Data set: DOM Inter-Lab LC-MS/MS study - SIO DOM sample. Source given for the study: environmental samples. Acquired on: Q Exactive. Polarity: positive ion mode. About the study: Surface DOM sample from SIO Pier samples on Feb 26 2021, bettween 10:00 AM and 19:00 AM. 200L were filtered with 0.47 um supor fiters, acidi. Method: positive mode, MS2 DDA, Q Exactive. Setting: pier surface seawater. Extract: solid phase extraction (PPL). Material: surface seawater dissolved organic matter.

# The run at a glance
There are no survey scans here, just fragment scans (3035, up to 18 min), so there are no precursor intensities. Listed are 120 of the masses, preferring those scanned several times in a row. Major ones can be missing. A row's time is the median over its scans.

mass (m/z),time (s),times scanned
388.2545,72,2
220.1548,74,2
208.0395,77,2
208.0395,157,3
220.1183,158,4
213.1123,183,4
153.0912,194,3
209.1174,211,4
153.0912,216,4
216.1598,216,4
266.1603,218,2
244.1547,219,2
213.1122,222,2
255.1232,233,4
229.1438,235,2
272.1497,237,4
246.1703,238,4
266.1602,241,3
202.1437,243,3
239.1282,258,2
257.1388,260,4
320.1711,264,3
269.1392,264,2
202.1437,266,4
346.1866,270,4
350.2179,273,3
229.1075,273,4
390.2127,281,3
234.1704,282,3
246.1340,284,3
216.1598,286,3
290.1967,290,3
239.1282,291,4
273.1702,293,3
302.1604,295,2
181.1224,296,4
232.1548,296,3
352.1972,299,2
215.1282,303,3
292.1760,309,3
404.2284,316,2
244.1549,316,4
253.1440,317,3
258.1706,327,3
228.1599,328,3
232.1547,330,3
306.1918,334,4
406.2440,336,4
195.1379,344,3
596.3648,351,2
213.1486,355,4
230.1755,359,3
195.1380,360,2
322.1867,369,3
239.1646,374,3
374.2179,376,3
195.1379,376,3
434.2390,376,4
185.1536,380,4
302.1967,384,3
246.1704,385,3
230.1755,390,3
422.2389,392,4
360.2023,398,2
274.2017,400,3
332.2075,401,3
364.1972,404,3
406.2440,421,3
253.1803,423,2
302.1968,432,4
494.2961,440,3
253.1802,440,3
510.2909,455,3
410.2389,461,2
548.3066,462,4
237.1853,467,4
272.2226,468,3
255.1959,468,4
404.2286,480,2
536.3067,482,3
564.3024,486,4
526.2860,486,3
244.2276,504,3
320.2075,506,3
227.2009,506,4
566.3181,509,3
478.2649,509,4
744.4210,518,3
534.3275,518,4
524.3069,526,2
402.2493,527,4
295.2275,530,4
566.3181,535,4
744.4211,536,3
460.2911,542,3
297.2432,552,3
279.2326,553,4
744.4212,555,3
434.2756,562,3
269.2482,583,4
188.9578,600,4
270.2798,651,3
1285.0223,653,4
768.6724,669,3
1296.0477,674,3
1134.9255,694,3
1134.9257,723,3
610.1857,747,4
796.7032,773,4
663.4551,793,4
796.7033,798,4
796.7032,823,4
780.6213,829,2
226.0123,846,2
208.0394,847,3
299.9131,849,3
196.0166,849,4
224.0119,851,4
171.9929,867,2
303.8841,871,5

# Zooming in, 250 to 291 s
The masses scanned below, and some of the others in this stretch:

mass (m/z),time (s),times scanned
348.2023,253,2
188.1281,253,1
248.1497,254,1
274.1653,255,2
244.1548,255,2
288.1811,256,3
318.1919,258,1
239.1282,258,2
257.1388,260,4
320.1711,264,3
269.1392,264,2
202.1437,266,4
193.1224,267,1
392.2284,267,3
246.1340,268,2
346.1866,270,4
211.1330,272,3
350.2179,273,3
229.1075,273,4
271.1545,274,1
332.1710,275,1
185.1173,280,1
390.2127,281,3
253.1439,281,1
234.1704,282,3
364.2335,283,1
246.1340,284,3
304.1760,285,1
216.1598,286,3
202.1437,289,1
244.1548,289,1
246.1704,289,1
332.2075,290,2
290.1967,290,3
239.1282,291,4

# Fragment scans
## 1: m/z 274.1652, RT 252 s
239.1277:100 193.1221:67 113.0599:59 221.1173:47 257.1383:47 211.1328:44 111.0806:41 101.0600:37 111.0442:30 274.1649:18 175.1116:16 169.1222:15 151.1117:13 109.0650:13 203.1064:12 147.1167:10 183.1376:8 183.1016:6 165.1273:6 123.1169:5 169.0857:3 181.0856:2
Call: C13H24NO5+; most likely C13H20O5 as [M+NH4]+. No structure assigned. Confidence 0.99.
Chance of each structure for C13H20O5 [M+NH4]+: CC1CC(C)(C2OC(=O)C(C)C(O)C2C)OC1=O: 29% | CC(=O)C1(C)CC2(O)CC(C)(C(C)=O)OC2(C)O1: 8% | something else: 63%
Peaks: 274.1649 precursor | 257.1383 C13H21O5+ (NH3 lost) | 239.1277 C13H19O4+ (H2O + NH3 lost) | 221.1173 C13H17O3+ (2 H2O + NH3 lost) | 211.1328 C12H19O3+ (CH5NO2 lost) | 203.1064 C13H15O2+ | 193.1221 C12H17O2+ | 183.1376 C11H19O2+ (C2H5NO3 lost) | 183.1016 C10H15O3+ (C3H9NO2 lost) | 175.1116 C12H15O+ | 169.1222 C10H17O2+ (C3H7NO3 lost) | 165.1273 C11H17O+ (C2H7NO4 lost) | 151.1117 C10H15O+ (C3H9NO4 lost) | 147.1167 C11H15+ | 113.0599 C6H9O2+ (C7H15NO3 lost) | 111.0806 C7H11O+ (C6H13NO4 lost) | 111.0442 C6H7O2+ (C7H17NO3 lost) | 109.0650 C7H9O+ (C6H15NO4 lost) | 101.0600 C5H9O2+ (C8H15NO3 lost)

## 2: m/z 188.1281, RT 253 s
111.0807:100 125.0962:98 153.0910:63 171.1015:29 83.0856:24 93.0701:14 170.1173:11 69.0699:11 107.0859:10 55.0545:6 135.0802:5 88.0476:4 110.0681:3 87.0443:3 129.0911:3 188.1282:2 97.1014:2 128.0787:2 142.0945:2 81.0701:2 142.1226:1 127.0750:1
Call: Ion formula C9H18NO3+; adduct and structure open. Confidence 1.00.
Peaks: 188.1282 precursor | 171.1015 C9H15O3+ (NH3 lost) | 170.1173 C9H16NO2+ (H2O lost) | 153.0910 C9H13O2+ (H2O + NH3 lost) | 135.0802 C9H11O+ (2 H2O + NH3 lost) | 111.0807 C7H11O+ (C2H7NO2 lost) | 107.0859 C8H11+ | 93.0701 C7H9+ | 83.0856 C6H11+ (C3H7NO3 lost) | 69.0699 C5H9+ (C4H9NO3 lost) | 55.0545 C4H7+ (C5H11NO3 lost)

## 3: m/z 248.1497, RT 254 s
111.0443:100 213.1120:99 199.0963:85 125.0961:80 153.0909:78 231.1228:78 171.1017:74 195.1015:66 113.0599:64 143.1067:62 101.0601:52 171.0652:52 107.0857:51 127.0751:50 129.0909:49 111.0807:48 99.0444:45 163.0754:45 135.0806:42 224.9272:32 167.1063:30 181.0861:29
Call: C11H22NO5+; most likely C11H18O5 as [M+NH4]+. No structure assigned. Confidence 0.95.
Peaks: 231.1228 C11H19O5+ (NH3 lost) | 213.1120 C11H17O4+ (H2O + NH3 lost) | 199.0963 C10H15O4+ | 195.1015 C11H15O3+ (2 H2O + NH3 lost) | 181.0861 C10H13O3+ | 171.1017 C9H15O3+ (C2H7NO2 lost) | 171.0652 C8H11O4+ | 167.1063 C10H15O2+ | 163.0754 C10H11O2+ | 153.0909 C9H13O2+ | 143.1067 C8H15O2+ (C3H7NO3 lost) | 135.0806 C9H11O+ | 129.0909 C7H13O2+ (C4H9NO3 lost) | 113.0599 C6H9O2+ (C5H13NO3 lost) | 111.0807 C7H11O+ (C4H11NO4 lost) | 111.0443 C6H7O2+ | 107.0857 C8H11+ | 101.0601 C5H9O2+ (C6H13NO3 lost) | 99.0444 C5H7O2+ (C6H15NO3 lost)

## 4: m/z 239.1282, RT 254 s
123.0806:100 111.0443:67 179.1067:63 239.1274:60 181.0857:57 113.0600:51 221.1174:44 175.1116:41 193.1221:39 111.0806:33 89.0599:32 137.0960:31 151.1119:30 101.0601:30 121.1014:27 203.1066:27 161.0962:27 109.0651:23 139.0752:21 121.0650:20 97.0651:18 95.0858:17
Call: Ion formula C13H19O4+; adduct and structure open. Confidence 1.00.
Peaks: 239.1274 precursor | 221.1174 C13H17O3+ (H2O lost) | 203.1066 C13H15O2+ (2 H2O lost) | 193.1221 C12H17O2+ (CH2O2 lost) | 181.0857 C10H13O3+ (C3H6O lost) | 179.1067 C11H15O2+ (C2H4O2 lost) | 175.1116 C12H15O+ (CH2O2 + H2O lost) | 161.0962 C11H13O+ (C2H6O3 lost) | 151.1119 C10H15O+ (C3H4O3 lost) | 121.0650 C8H9O+ (C5H10O3 lost) | 113.0600 C6H9O2+ (C7H10O2 lost) | 111.0806 C7H11O+ (C6H8O3 lost) | 111.0443 C6H7O2+ (C7H12O2 lost) | 109.0651 C7H9O+ (C6H10O3 lost) | 101.0601 C5H9O2+ (C8H10O2 lost) | 97.0651 C6H9O+ (C7H10O3 lost) | 95.0858 C7H11+ (C6H8O4 lost) | 89.0599 C4H9O2+ (C9H10O2 lost)

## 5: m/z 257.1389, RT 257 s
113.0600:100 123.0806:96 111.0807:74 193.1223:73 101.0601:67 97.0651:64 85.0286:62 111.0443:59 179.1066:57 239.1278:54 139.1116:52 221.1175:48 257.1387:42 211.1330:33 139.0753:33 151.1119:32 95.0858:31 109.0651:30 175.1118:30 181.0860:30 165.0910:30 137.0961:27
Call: Ion formula C13H21O5+; adduct and structure open. Confidence 0.99.
Peaks: 257.1387 precursor | 239.1278 C13H19O4+ (H2O lost) | 221.1175 C13H17O3+ (2 H2O lost) | 211.1330 C12H19O3+ (CH2O2 lost) | 193.1223 C12H17O2+ (CH2O2 + H2O lost) | 181.0860 C10H13O3+ (C3H8O2 lost) | 179.1066 C11H15O2+ (C2H6O3 lost) | 175.1118 C12H15O+ | 165.0910 C10H13O2+ (C3H8O3 lost) | 151.1119 C10H15O+ (C3H6O4 lost) | 139.1116 C9H15O+ (C4H6O4 lost) | 113.0600 C6H9O2+ (C7H12O3 lost) | 111.0807 C7H11O+ (C6H10O4 lost) | 111.0443 C6H7O2+ (C7H14O3 lost) | 109.0651 C7H9O+ (C6H12O4 lost) | 101.0601 C5H9O2+ (C8H12O3 lost) | 97.0651 C6H9O+ (C7H12O4 lost) | 95.0858 C7H11+ (C6H10O5 lost) | 85.0286 C4H5O2+ (C9H16O3 lost)

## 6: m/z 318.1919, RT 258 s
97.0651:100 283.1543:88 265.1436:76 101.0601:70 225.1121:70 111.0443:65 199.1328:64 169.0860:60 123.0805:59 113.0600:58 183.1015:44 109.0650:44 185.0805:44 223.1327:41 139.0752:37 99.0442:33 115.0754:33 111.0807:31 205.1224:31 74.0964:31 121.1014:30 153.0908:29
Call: Ion formula C15H28NO6+; adduct and structure open. Confidence 0.95.
Peaks: 283.1543 C15H23O5+ (H2O + NH3 lost) | 265.1436 C15H21O4+ (2 H2O + NH3 lost) | 225.1121 C12H17O4+ | 223.1327 C13H19O3+ | 205.1224 C13H17O2+ | 199.1328 C11H19O3+ (C4H9NO3 lost) | 185.0805 C9H13O4+ (C6H15NO2 lost) | 183.1015 C10H15O3+ (C5H13NO3 lost) | 153.0908 C9H13O2+ (C6H15NO4 lost) | 115.0754 C6H11O2+ | 113.0600 C6H9O2+ | 111.0807 C7H11O+ | 111.0443 C6H7O2+ | 109.0650 C7H9O+ | 101.0601 C5H9O2+ | 99.0442 C5H7O2+ | 97.0651 C6H9O+

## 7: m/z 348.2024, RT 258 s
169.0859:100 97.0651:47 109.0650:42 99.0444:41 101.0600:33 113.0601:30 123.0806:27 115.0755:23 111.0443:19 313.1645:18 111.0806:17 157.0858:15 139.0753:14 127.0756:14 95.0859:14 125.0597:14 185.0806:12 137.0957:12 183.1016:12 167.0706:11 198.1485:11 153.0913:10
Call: C16H30NO7+; most likely C16H26O7 as [M+NH4]+. No structure assigned. Confidence 0.95.
Peaks: 313.1645 C16H25O6+ (H2O + NH3 lost) | 198.1485 C11H20NO2+ (C5H10O5 lost) | 185.0806 C9H13O4+ (C7H17NO3 lost) | 183.1016 C10H15O3+ (C6H15NO4 lost) | 167.0706 C9H11O3+ | 157.0858 C8H13O3+ (C8H17NO4 lost) | 153.0913 C9H13O2+ (C7H17NO5 lost) | 115.0755 C6H11O2+ | 113.0601 C6H9O2+ | 111.0806 C7H11O+ | 111.0443 C6H7O2+ | 109.0650 C7H9O+ | 101.0600 C5H9O2+ | 99.0444 C5H7O2+ | 97.0651 C6H9O+ | 95.0859 C7H11+

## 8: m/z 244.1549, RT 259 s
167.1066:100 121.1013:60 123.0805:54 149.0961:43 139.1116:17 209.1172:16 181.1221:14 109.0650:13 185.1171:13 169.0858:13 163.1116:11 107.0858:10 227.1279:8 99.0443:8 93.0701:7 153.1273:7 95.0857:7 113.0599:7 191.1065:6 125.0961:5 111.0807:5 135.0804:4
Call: Ion formula C12H22NO4+; adduct and structure open. Confidence 1.00.
Peaks: 227.1279 C12H19O4+ (NH3 lost) | 209.1172 C12H17O3+ (H2O + NH3 lost) | 191.1065 C12H15O2+ (2 H2O + NH3 lost) | 185.1171 C10H17O3+ (C2H5NO lost) | 181.1221 C11H17O2+ (CH5NO2 lost) | 167.1066 C10H15O2+ (C2H7NO2 lost) | 163.1116 C11H15O+ | 153.1273 C10H17O+ (C2H5NO3 lost) | 149.0961 C10H13O+ | 139.1116 C9H15O+ (C3H7NO3 lost) | 135.0804 C9H11O+ | 113.0599 C6H9O2+ (C6H13NO2 lost) | 111.0807 C7H11O+ (C5H11NO3 lost) | 109.0650 C7H9O+ (C5H13NO3 lost) | 107.0858 C8H11+ (C4H11NO4 lost) | 99.0443 C5H7O2+ (C7H15NO2 lost) | 95.0857 C7H11+ (C5H11NO4 lost) | 93.0701 C7H9+ (C5H13NO4 lost)

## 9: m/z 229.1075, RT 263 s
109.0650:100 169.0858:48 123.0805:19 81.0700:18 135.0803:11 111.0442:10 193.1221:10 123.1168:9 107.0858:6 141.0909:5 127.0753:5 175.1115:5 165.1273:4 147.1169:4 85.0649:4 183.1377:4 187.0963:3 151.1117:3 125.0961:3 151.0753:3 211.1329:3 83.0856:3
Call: C11H17O5+; most likely C11H16O5 as [M+H]+. No structure assigned. Confidence 0.93.
Peaks: 135.0803 C9H11O+ (C2H6O4 lost) | 111.0442 C6H7O2+ (C5H10O3 lost) | 109.0650 C7H9O+ (C4H8O4 lost) | 107.0858 C8H11+ (C3H6O5 lost) | 81.0700 C6H9+ (C5H8O5 lost)

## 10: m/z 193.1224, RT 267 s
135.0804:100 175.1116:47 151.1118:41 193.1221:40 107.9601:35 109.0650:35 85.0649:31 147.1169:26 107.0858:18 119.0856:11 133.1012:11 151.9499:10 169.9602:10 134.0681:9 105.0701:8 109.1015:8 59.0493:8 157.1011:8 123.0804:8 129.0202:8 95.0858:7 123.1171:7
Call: Ion formula C12H17O2+; adduct and structure open. Confidence 1.00.
Peaks: 193.1221 precursor | 175.1116 C12H15O+ (H2O lost) | 157.1011 C12H13+ (2 H2O lost) | 151.1118 C10H15O+ (C2H2O lost) | 147.1169 C11H15+ (CH2O2 lost) | 135.0804 C9H11O+ (C3H6O lost) | 133.1012 C10H13+ (C2H4O2 lost) | 119.0856 C9H11+ (C3H6O2 lost) | 109.1015 C8H13+ (C4H4O2 lost) | 109.0650 C7H9O+ (C5H8O lost) | 107.0858 C8H11+ (C4H6O2 lost) | 105.0701 C8H9+ (C4H8O2 lost) | 95.0858 C7H11+ (C5H6O2 lost) | 85.0649 C5H9O+ (C7H8O lost) | 59.0493 C3H7O+ (C9H10O lost)

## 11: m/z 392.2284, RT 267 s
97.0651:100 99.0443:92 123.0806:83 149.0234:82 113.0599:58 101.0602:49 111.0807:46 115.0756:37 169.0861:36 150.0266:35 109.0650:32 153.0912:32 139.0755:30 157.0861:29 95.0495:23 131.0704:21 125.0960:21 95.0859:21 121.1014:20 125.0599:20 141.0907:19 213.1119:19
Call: C18H34NO8+; most likely C18H30O8 as [M+NH4]+. No structure assigned. Confidence 0.95.
Peaks: 213.1119 C11H17O4+ (C7H17NO4 lost) | 157.0861 C8H13O3+ | 153.0912 C9H13O2+ | 149.0234 C8H5O3+ | 131.0704 C6H11O3+ | 115.0756 C6H11O2+ | 113.0599 C6H9O2+ | 111.0807 C7H11O+ | 109.0650 C7H9O+ | 101.0602 C5H9O2+ | 99.0443 C5H7O2+ | 97.0651 C6H9O+ | 95.0859 C7H11+ | 95.0495 C6H7O+

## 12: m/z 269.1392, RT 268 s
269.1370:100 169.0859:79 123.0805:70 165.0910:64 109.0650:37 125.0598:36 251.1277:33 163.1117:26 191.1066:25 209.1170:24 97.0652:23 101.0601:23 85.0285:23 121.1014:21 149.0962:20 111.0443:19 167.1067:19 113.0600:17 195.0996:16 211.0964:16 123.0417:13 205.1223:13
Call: Ion formula C14H21O5+; adduct and structure open. Confidence 0.97.
Peaks: 269.1370 precursor | 251.1277 C14H19O4+ (H2O lost) | 211.0964 C11H15O4+ (C3H6O lost) | 209.1170 C12H17O3+ (C2H4O2 lost) | 205.1223 C13H17O2+ (CH2O2 + H2O lost) | 191.1066 C12H15O2+ (C2H6O3 lost) | 167.1067 C10H15O2+ (C4H6O3 lost) | 165.0910 C10H13O2+ (C4H8O3 lost) | 163.1117 C11H15O+ (C3H6O4 lost) | 149.0962 C10H13O+ (C4H8O4 lost) | 113.0600 C6H9O2+ (C8H12O3 lost) | 111.0443 C6H7O2+ (C8H14O3 lost) | 109.0650 C7H9O+ (C7H12O4 lost) | 101.0601 C5H9O2+ (C9H12O3 lost) | 97.0652 C6H9O+ (C8H12O4 lost) | 85.0285 C4H5O2+ (C10H16O3 lost)

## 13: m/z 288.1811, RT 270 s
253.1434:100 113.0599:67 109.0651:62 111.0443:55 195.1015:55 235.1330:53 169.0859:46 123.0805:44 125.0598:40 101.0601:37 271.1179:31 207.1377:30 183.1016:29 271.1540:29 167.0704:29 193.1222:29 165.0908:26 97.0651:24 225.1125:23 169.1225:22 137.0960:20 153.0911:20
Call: C14H26NO5+; most likely C14H22O5 as [M+NH4]+. No structure assigned. Confidence 0.98.
Peaks: 271.1540 C14H23O5+ (NH3 lost) | 253.1434 C14H21O4+ (H2O + NH3 lost) | 235.1330 C14H19O3+ (2 H2O + NH3 lost) | 225.1125 C12H17O4+ | 207.1377 C13H19O2+ | 195.1015 C11H15O3+ | 193.1222 C12H17O2+ | 183.1016 C10H15O3+ (C4H11NO2 lost) | 169.1225 C10H17O2+ (C4H9NO3 lost) | 153.0911 C9H13O2+ (C5H13NO3 lost) | 113.0599 C6H9O2+ (C8H17NO3 lost) | 111.0443 C6H7O2+ (C8H19NO3 lost) | 109.0651 C7H9O+ (C7H17NO4 lost) | 101.0601 C5H9O2+ (C9H17NO3 lost) | 97.0651 C6H9O+ (C8H17NO4 lost)

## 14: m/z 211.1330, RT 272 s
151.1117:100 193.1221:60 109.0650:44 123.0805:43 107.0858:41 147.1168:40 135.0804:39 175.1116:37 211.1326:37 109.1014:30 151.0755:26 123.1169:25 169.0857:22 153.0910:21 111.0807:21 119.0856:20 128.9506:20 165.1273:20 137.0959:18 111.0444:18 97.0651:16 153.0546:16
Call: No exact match. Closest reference: Methyl jasmonate, CCC=CCC1C(=O)CCC1CC(=O)OC ([M+H]+ 225.1485), shifted by -14.0157 (-CH2). Ion C12H19O3+, neutral C12H18O3. Treat the relationship as a lead only.
Peaks: 211.1326 precursor | 193.1221 C12H17O2+ (H2O lost) | 175.1116 C12H15O+ (2 H2O lost) | 165.1273 C11H17O+ (CH2O2 lost) | 151.1117 C10H15O+ (C2H4O2 lost) | 151.0755 C9H11O2+ (C3H8O lost) | 147.1168 C11H15+ (CH2O2 + H2O lost) | 135.0804 C9H11O+ (C3H8O2 lost) | 119.0856 C9H11+ (C3H8O3 lost) | 111.0807 C7H11O+ (C5H8O2 lost) | 109.1014 C8H13+ (C4H6O3 lost) | 109.0650 C7H9O+ (C5H10O2 lost) | 107.0858 C8H11+ (C4H8O3 lost) | 97.0651 C6H9O+ (C6H10O2 lost)

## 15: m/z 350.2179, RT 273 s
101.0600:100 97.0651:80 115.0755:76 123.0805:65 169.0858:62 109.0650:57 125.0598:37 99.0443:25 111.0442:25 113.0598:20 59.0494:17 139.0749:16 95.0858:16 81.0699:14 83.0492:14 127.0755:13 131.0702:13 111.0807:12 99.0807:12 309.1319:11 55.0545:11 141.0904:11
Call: C16H32NO7+; most likely C16H28O7 as [M+NH4]+. No structure assigned. Confidence 0.96.
Peaks: 131.0702 C6H11O3+ | 115.0755 C6H11O2+ | 113.0598 C6H9O2+ | 111.0807 C7H11O+ | 111.0442 C6H7O2+ | 109.0650 C7H9O+ | 101.0600 C5H9O2+ | 99.0807 C6H11O+ | 99.0443 C5H7O2+ | 97.0651 C6H9O+ | 95.0858 C7H11+ | 83.0492 C5H7O+ | 81.0699 C6H9+ | 59.0494 C3H7O+ | 55.0545 C4H7+

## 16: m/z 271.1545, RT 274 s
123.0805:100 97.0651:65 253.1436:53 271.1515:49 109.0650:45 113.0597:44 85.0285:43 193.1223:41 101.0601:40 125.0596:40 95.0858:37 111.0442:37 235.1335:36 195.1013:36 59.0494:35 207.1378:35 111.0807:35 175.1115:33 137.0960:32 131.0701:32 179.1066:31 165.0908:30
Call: Ion formula C14H23O5+; adduct and structure open. Confidence 0.99.
Peaks: 271.1515 precursor | 253.1436 C14H21O4+ (H2O lost) | 235.1335 C14H19O3+ (2 H2O lost) | 207.1378 C13H19O2+ (CH2O2 + H2O lost) | 195.1013 C11H15O3+ (C3H8O2 lost) | 193.1223 C12H17O2+ (C2H6O3 lost) | 179.1066 C11H15O2+ (C3H8O3 lost) | 175.1115 C12H15O+ | 165.0908 C10H13O2+ (C4H10O3 lost) | 131.0701 C6H11O3+ (C8H12O2 lost) | 113.0597 C6H9O2+ (C8H14O3 lost) | 111.0807 C7H11O+ (C7H12O4 lost) | 111.0442 C6H7O2+ (C8H16O3 lost) | 109.0650 C7H9O+ (C7H14O4 lost) | 101.0601 C5H9O2+ (C9H14O3 lost) | 97.0651 C6H9O+ (C8H14O4 lost) | 95.0858 C7H11+ (C7H12O5 lost) | 85.0285 C4H5O2+ (C10H18O3 lost) | 59.0494 C3H7O+

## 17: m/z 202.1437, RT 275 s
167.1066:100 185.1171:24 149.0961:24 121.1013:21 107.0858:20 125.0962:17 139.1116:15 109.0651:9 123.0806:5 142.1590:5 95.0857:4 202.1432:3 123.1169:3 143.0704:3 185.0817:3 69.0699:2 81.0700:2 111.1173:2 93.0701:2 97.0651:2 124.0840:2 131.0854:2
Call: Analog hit: gamma-Octanolactone | CCCCC1CCC(=O)O1 | [M+NH4]+ | delta +42.0106 | +C2H2O. So [M+NH4]+ of C10H16O3. Treat the relationship as a lead only.
Peaks: 202.1432 precursor | 185.1171 C10H17O3+ (NH3 lost) | 167.1066 C10H15O2+ (H2O + NH3 lost) | 149.0961 C10H13O+ (2 H2O + NH3 lost) | 139.1116 C9H15O+ (CH5NO2 lost) | 109.0651 C7H9O+ | 107.0858 C8H11+ | 97.0651 C6H9O+ (C4H11NO2 lost) | 81.0700 C6H9+ (C4H11NO3 lost) | 69.0699 C5H9+ (C5H11NO3 lost)

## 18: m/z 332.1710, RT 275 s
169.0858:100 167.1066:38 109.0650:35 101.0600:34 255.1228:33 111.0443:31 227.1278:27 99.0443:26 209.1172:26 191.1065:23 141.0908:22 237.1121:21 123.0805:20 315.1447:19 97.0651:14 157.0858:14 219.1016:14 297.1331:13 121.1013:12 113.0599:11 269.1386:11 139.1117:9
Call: C15H26NO7+; most likely C15H22O7 as [M+NH4]+. No structure assigned. Confidence 0.95.
Peaks: 315.1447 C15H23O7+ (NH3 lost) | 297.1331 C15H21O6+ (H2O + NH3 lost) | 269.1386 C14H21O5+ (CH5NO2 lost) | 255.1228 C13H19O5+ (C2H7NO2 lost) | 237.1121 C13H17O4+ | 227.1278 C12H19O4+ (C3H7NO3 lost) | 219.1016 C13H15O3+ | 209.1172 C12H17O3+ (C3H9NO4 lost) | 191.1065 C12H15O2+ | 167.1066 C10H15O2+ (C5H11NO5 lost) | 157.0858 C8H13O3+ (C7H13NO4 lost) | 139.1117 C9H15O+ (C6H11NO6 lost) | 113.0599 C6H9O2+ | 111.0443 C6H7O2+ | 109.0650 C7H9O+ | 101.0600 C5H9O2+ | 99.0443 C5H7O2+ | 97.0651 C6H9O+

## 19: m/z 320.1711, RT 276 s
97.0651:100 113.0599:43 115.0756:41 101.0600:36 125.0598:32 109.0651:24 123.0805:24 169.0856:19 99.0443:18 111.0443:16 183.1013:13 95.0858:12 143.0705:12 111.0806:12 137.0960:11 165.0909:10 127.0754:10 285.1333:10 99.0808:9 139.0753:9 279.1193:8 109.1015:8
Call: C14H26NO7+; most likely C14H22O7 as [M+NH4]+. No structure assigned. Confidence 0.92.
Peaks: 285.1333 C14H21O6+ (H2O + NH3 lost) | 183.1013 C10H15O3+ (C4H11NO4 lost) | 165.0909 C10H13O2+ | 143.0705 C7H11O3+ (C7H15NO4 lost) | 115.0756 C6H11O2+ | 113.0599 C6H9O2+ | 111.0806 C7H11O+ | 111.0443 C6H7O2+ | 109.1015 C8H13+ | 109.0651 C7H9O+ | 101.0600 C5H9O2+ | 99.0808 C6H11O+ | 99.0443 C5H7O2+ | 97.0651 C6H9O+ | 95.0858 C7H11+

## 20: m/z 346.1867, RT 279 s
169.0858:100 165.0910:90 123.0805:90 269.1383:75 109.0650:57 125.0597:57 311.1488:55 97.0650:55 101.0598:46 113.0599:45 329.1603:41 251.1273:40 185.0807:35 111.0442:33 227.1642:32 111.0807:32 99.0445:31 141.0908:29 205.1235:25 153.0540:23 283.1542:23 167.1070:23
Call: Ion formula C16H28NO7+; adduct and structure open. Confidence 0.99.
Peaks: 329.1603 C16H25O7+ (NH3 lost) | 311.1488 C16H23O6+ (H2O + NH3 lost) | 283.1542 C15H23O5+ (CH5NO2 lost) | 269.1383 C14H21O5+ (C2H7NO2 lost) | 251.1273 C14H19O4+ | 227.1642 C13H23O3+ (C3H5NO4 lost) | 205.1235 C13H17O2+ | 185.0807 C9H13O4+ (C7H15NO3 lost) | 167.1070 C10H15O2+ (C6H13NO5 lost) | 165.0910 C10H13O2+ (C6H15NO5 lost) | 153.0540 C8H9O3+ (C8H19NO4 lost) | 113.0599 C6H9O2+ | 111.0807 C7H11O+ | 111.0442 C6H7O2+ | 109.0650 C7H9O+ | 101.0598 C5H9O2+ | 99.0445 C5H7O2+ | 97.0650 C6H9O+

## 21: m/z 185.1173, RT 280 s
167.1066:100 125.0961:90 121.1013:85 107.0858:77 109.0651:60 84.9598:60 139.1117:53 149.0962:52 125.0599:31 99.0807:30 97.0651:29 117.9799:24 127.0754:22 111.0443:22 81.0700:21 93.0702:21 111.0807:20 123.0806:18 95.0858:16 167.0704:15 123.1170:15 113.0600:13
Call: Ion formula C10H17O3+; adduct and structure open. Confidence 1.00.
Peaks: 167.1066 C10H15O2+ (H2O lost) | 149.0962 C10H13O+ (2 H2O lost) | 139.1117 C9H15O+ (CH2O2 lost) | 113.0600 C6H9O2+ (C4H8O lost) | 111.0807 C7H11O+ (C3H6O2 lost) | 111.0443 C6H7O2+ (C4H10O lost) | 109.0651 C7H9O+ (C3H8O2 lost) | 107.0858 C8H11+ (C2H6O3 lost) | 99.0807 C6H11O+ (C4H6O2 lost) | 97.0651 C6H9O+ (C4H8O2 lost) | 95.0858 C7H11+ (C3H6O3 lost) | 93.0702 C7H9+ (C3H8O3 lost) | 81.0700 C6H9+ (C4H8O3 lost)

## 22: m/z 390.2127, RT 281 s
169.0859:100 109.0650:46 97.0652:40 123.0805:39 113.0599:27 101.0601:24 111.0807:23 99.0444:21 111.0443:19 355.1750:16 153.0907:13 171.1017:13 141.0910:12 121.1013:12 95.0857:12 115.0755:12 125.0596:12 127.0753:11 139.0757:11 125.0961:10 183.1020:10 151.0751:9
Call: Ion formula C18H32NO8+; adduct and structure open. Confidence 0.91.
Peaks: 355.1750 C18H27O7+ (H2O + NH3 lost) | 183.1020 C10H15O3+ | 171.1017 C9H15O3+ | 153.0907 C9H13O2+ | 151.0751 C9H11O2+ | 115.0755 C6H11O2+ | 113.0599 C6H9O2+ | 111.0807 C7H11O+ | 111.0443 C6H7O2+ | 109.0650 C7H9O+ | 101.0601 C5H9O2+ | 99.0444 C5H7O2+ | 97.0652 C6H9O+ | 95.0857 C7H11+

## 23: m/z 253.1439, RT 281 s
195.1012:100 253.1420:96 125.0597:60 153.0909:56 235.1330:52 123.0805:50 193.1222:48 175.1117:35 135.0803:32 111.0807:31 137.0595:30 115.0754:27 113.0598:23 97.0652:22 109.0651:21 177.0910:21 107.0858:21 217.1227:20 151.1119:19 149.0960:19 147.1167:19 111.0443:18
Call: Ion formula C14H21O4+; adduct and structure open. Confidence 0.99.
Peaks: 253.1420 precursor | 235.1330 C14H19O3+ (H2O lost) | 217.1227 C14H17O2+ (2 H2O lost) | 195.1012 C11H15O3+ (C3H6O lost) | 193.1222 C12H17O2+ (C2H4O2 lost) | 177.0910 C11H13O2+ (C3H8O2 lost) | 175.1117 C12H15O+ (C2H6O3 lost) | 153.0909 C9H13O2+ (C5H8O2 lost) | 151.1119 C10H15O+ (C4H6O3 lost) | 149.0960 C10H13O+ (C4H8O3 lost) | 147.1167 C11H15+ (C3H6O4 lost) | 137.0595 C8H9O2+ (C6H12O2 lost) | 135.0803 C9H11O+ (C5H10O3 lost) | 115.0754 C6H11O2+ (C8H10O2 lost) | 113.0598 C6H9O2+ (C8H12O2 lost) | 111.0807 C7H11O+ (C7H10O3 lost) | 111.0443 C6H7O2+ (C8H14O2 lost) | 109.0651 C7H9O+ (C7H12O3 lost) | 107.0858 C8H11+ (C6H10O4 lost) | 97.0652 C6H9O+ (C8H12O3 lost)

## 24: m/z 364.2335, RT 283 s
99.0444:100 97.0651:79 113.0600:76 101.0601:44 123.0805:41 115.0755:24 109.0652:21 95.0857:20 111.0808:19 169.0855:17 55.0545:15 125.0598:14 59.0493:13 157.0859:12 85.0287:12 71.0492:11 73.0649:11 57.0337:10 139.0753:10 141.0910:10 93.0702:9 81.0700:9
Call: C17H34NO7+; most likely C17H30O7 as [M+NH4]+. No structure assigned. Confidence 0.97.
Peaks: 157.0859 C8H13O3+ | 115.0755 C6H11O2+ | 113.0600 C6H9O2+ | 111.0808 C7H11O+ | 109.0652 C7H9O+ | 101.0601 C5H9O2+ | 99.0444 C5H7O2+ | 97.0651 C6H9O+ | 95.0857 C7H11+ | 93.0702 C7H9+ | 85.0287 C4H5O2+ | 81.0700 C6H9+ | 73.0649 C4H9O+ | 71.0492 C4H7O+ | 59.0493 C3H7O+ | 57.0337 C3H5O+ | 55.0545 C4H7+

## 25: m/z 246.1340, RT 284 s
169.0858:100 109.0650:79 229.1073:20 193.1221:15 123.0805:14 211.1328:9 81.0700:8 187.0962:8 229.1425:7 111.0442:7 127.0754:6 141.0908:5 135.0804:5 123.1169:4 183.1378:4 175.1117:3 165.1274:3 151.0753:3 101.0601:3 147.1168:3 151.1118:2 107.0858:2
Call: C11H20NO5+; most likely C11H16O5 as [M+NH4]+. No structure assigned. Confidence 0.99.
Peaks: 229.1073 C11H17O5+ (NH3 lost) | 187.0962 C9H15O4+ (C2H5NO lost) | 135.0804 C9H11O+ | 111.0442 C6H7O2+ (C5H13NO3 lost) | 109.0650 C7H9O+ (C4H11NO4 lost) | 81.0700 C6H9+ (C5H11NO5 lost)

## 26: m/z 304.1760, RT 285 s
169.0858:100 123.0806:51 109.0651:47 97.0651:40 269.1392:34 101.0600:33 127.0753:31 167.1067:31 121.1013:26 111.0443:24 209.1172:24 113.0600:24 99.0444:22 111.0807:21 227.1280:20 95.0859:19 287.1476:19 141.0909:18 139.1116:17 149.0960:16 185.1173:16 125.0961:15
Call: Ion formula C14H26NO6+; adduct and structure open. Confidence 1.00.
Peaks: 287.1476 C14H23O6+ (NH3 lost) | 269.1392 C14H21O5+ (H2O + NH3 lost) | 227.1280 C12H19O4+ (C2H7NO2 lost) | 209.1172 C12H17O3+ | 185.1173 C10H17O3+ (C4H9NO3 lost) | 167.1067 C10H15O2+ (C4H11NO4 lost) | 149.0960 C10H13O+ | 139.1116 C9H15O+ (C5H11NO5 lost) | 113.0600 C6H9O2+ (C8H17NO4 lost) | 111.0807 C7H11O+ (C7H15NO5 lost) | 111.0443 C6H7O2+ (C8H19NO4 lost) | 109.0651 C7H9O+ (C7H17NO5 lost) | 101.0600 C5H9O2+ | 99.0444 C5H7O2+ | 97.0651 C6H9O+ | 95.0859 C7H11+

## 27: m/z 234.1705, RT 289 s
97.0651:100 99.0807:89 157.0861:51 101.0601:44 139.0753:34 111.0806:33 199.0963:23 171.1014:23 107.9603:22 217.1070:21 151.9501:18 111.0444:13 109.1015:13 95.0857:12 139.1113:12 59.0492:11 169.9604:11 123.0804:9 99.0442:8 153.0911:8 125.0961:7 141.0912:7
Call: C11H24NO4+; most likely C11H20O4 as [M+NH4]+. No structure assigned. Confidence 0.95.
Peaks: 171.1014 C9H15O3+ | 157.0861 C8H13O3+ | 153.0911 C9H13O2+ | 139.1113 C9H15O+ | 111.0806 C7H11O+ | 111.0444 C6H7O2+ | 109.1015 C8H13+ | 101.0601 C5H9O2+ (C6H15NO2 lost) | 99.0807 C6H11O+ (C5H13NO3 lost) | 99.0442 C5H7O2+ | 97.0651 C6H9O+ | 95.0857 C7H11+ | 59.0492 C3H7O+ (C8H17NO3 lost)

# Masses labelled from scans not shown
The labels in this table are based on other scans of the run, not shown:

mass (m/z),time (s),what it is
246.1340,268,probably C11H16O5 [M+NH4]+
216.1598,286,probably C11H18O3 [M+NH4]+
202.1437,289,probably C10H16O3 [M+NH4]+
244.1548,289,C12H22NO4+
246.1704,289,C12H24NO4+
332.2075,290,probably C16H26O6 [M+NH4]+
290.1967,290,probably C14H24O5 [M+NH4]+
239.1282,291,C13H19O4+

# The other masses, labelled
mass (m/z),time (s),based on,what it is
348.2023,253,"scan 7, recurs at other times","probably C16H26O7 [M+NH4]+ (perhaps background, or a peak's tail)"
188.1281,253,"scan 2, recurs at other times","C9H18NO3+ (perhaps background, or a peak's tail)"
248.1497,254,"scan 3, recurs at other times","probably C11H18O5 [M+NH4]+ (perhaps background, or a peak's tail)"
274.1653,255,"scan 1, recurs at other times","probably C13H20O5 [M+NH4]+ (perhaps background, or a peak's tail)"
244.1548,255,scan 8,C12H22NO4+
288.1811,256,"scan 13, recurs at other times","probably C14H22O5 [M+NH4]+ (perhaps background, or a peak's tail)"
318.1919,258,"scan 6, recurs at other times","C15H28NO6+ (perhaps background, or a peak's tail)"
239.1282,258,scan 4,C13H19O4+
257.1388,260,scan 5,C13H21O5+
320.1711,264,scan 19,probably C14H22O7 [M+NH4]+
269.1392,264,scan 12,C14H21O5+
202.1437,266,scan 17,probably C10H16O3 [M+NH4]+
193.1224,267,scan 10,C12H17O2+
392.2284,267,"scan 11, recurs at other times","probably C18H30O8 [M+NH4]+ (perhaps background, or a peak's tail)"
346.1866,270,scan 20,C16H28NO7+
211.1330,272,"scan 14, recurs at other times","probably C12H18O3 [M+H]+ (perhaps background, or a peak's tail)"
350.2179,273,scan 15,probably C16H28O7 [M+NH4]+
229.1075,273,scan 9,probably C11H16O5 [M+H]+
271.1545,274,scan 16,C14H23O5+
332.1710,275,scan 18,probably C15H22O7 [M+NH4]+
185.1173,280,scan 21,C10H17O3+
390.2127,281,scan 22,C18H32NO8+
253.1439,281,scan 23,C14H21O4+
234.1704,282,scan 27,probably C11H20O4 [M+NH4]+
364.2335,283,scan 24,probably C17H30O7 [M+NH4]+
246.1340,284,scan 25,probably C11H16O5 [M+NH4]+
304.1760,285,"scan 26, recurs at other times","C14H26NO6+ (perhaps background, or a peak's tail)"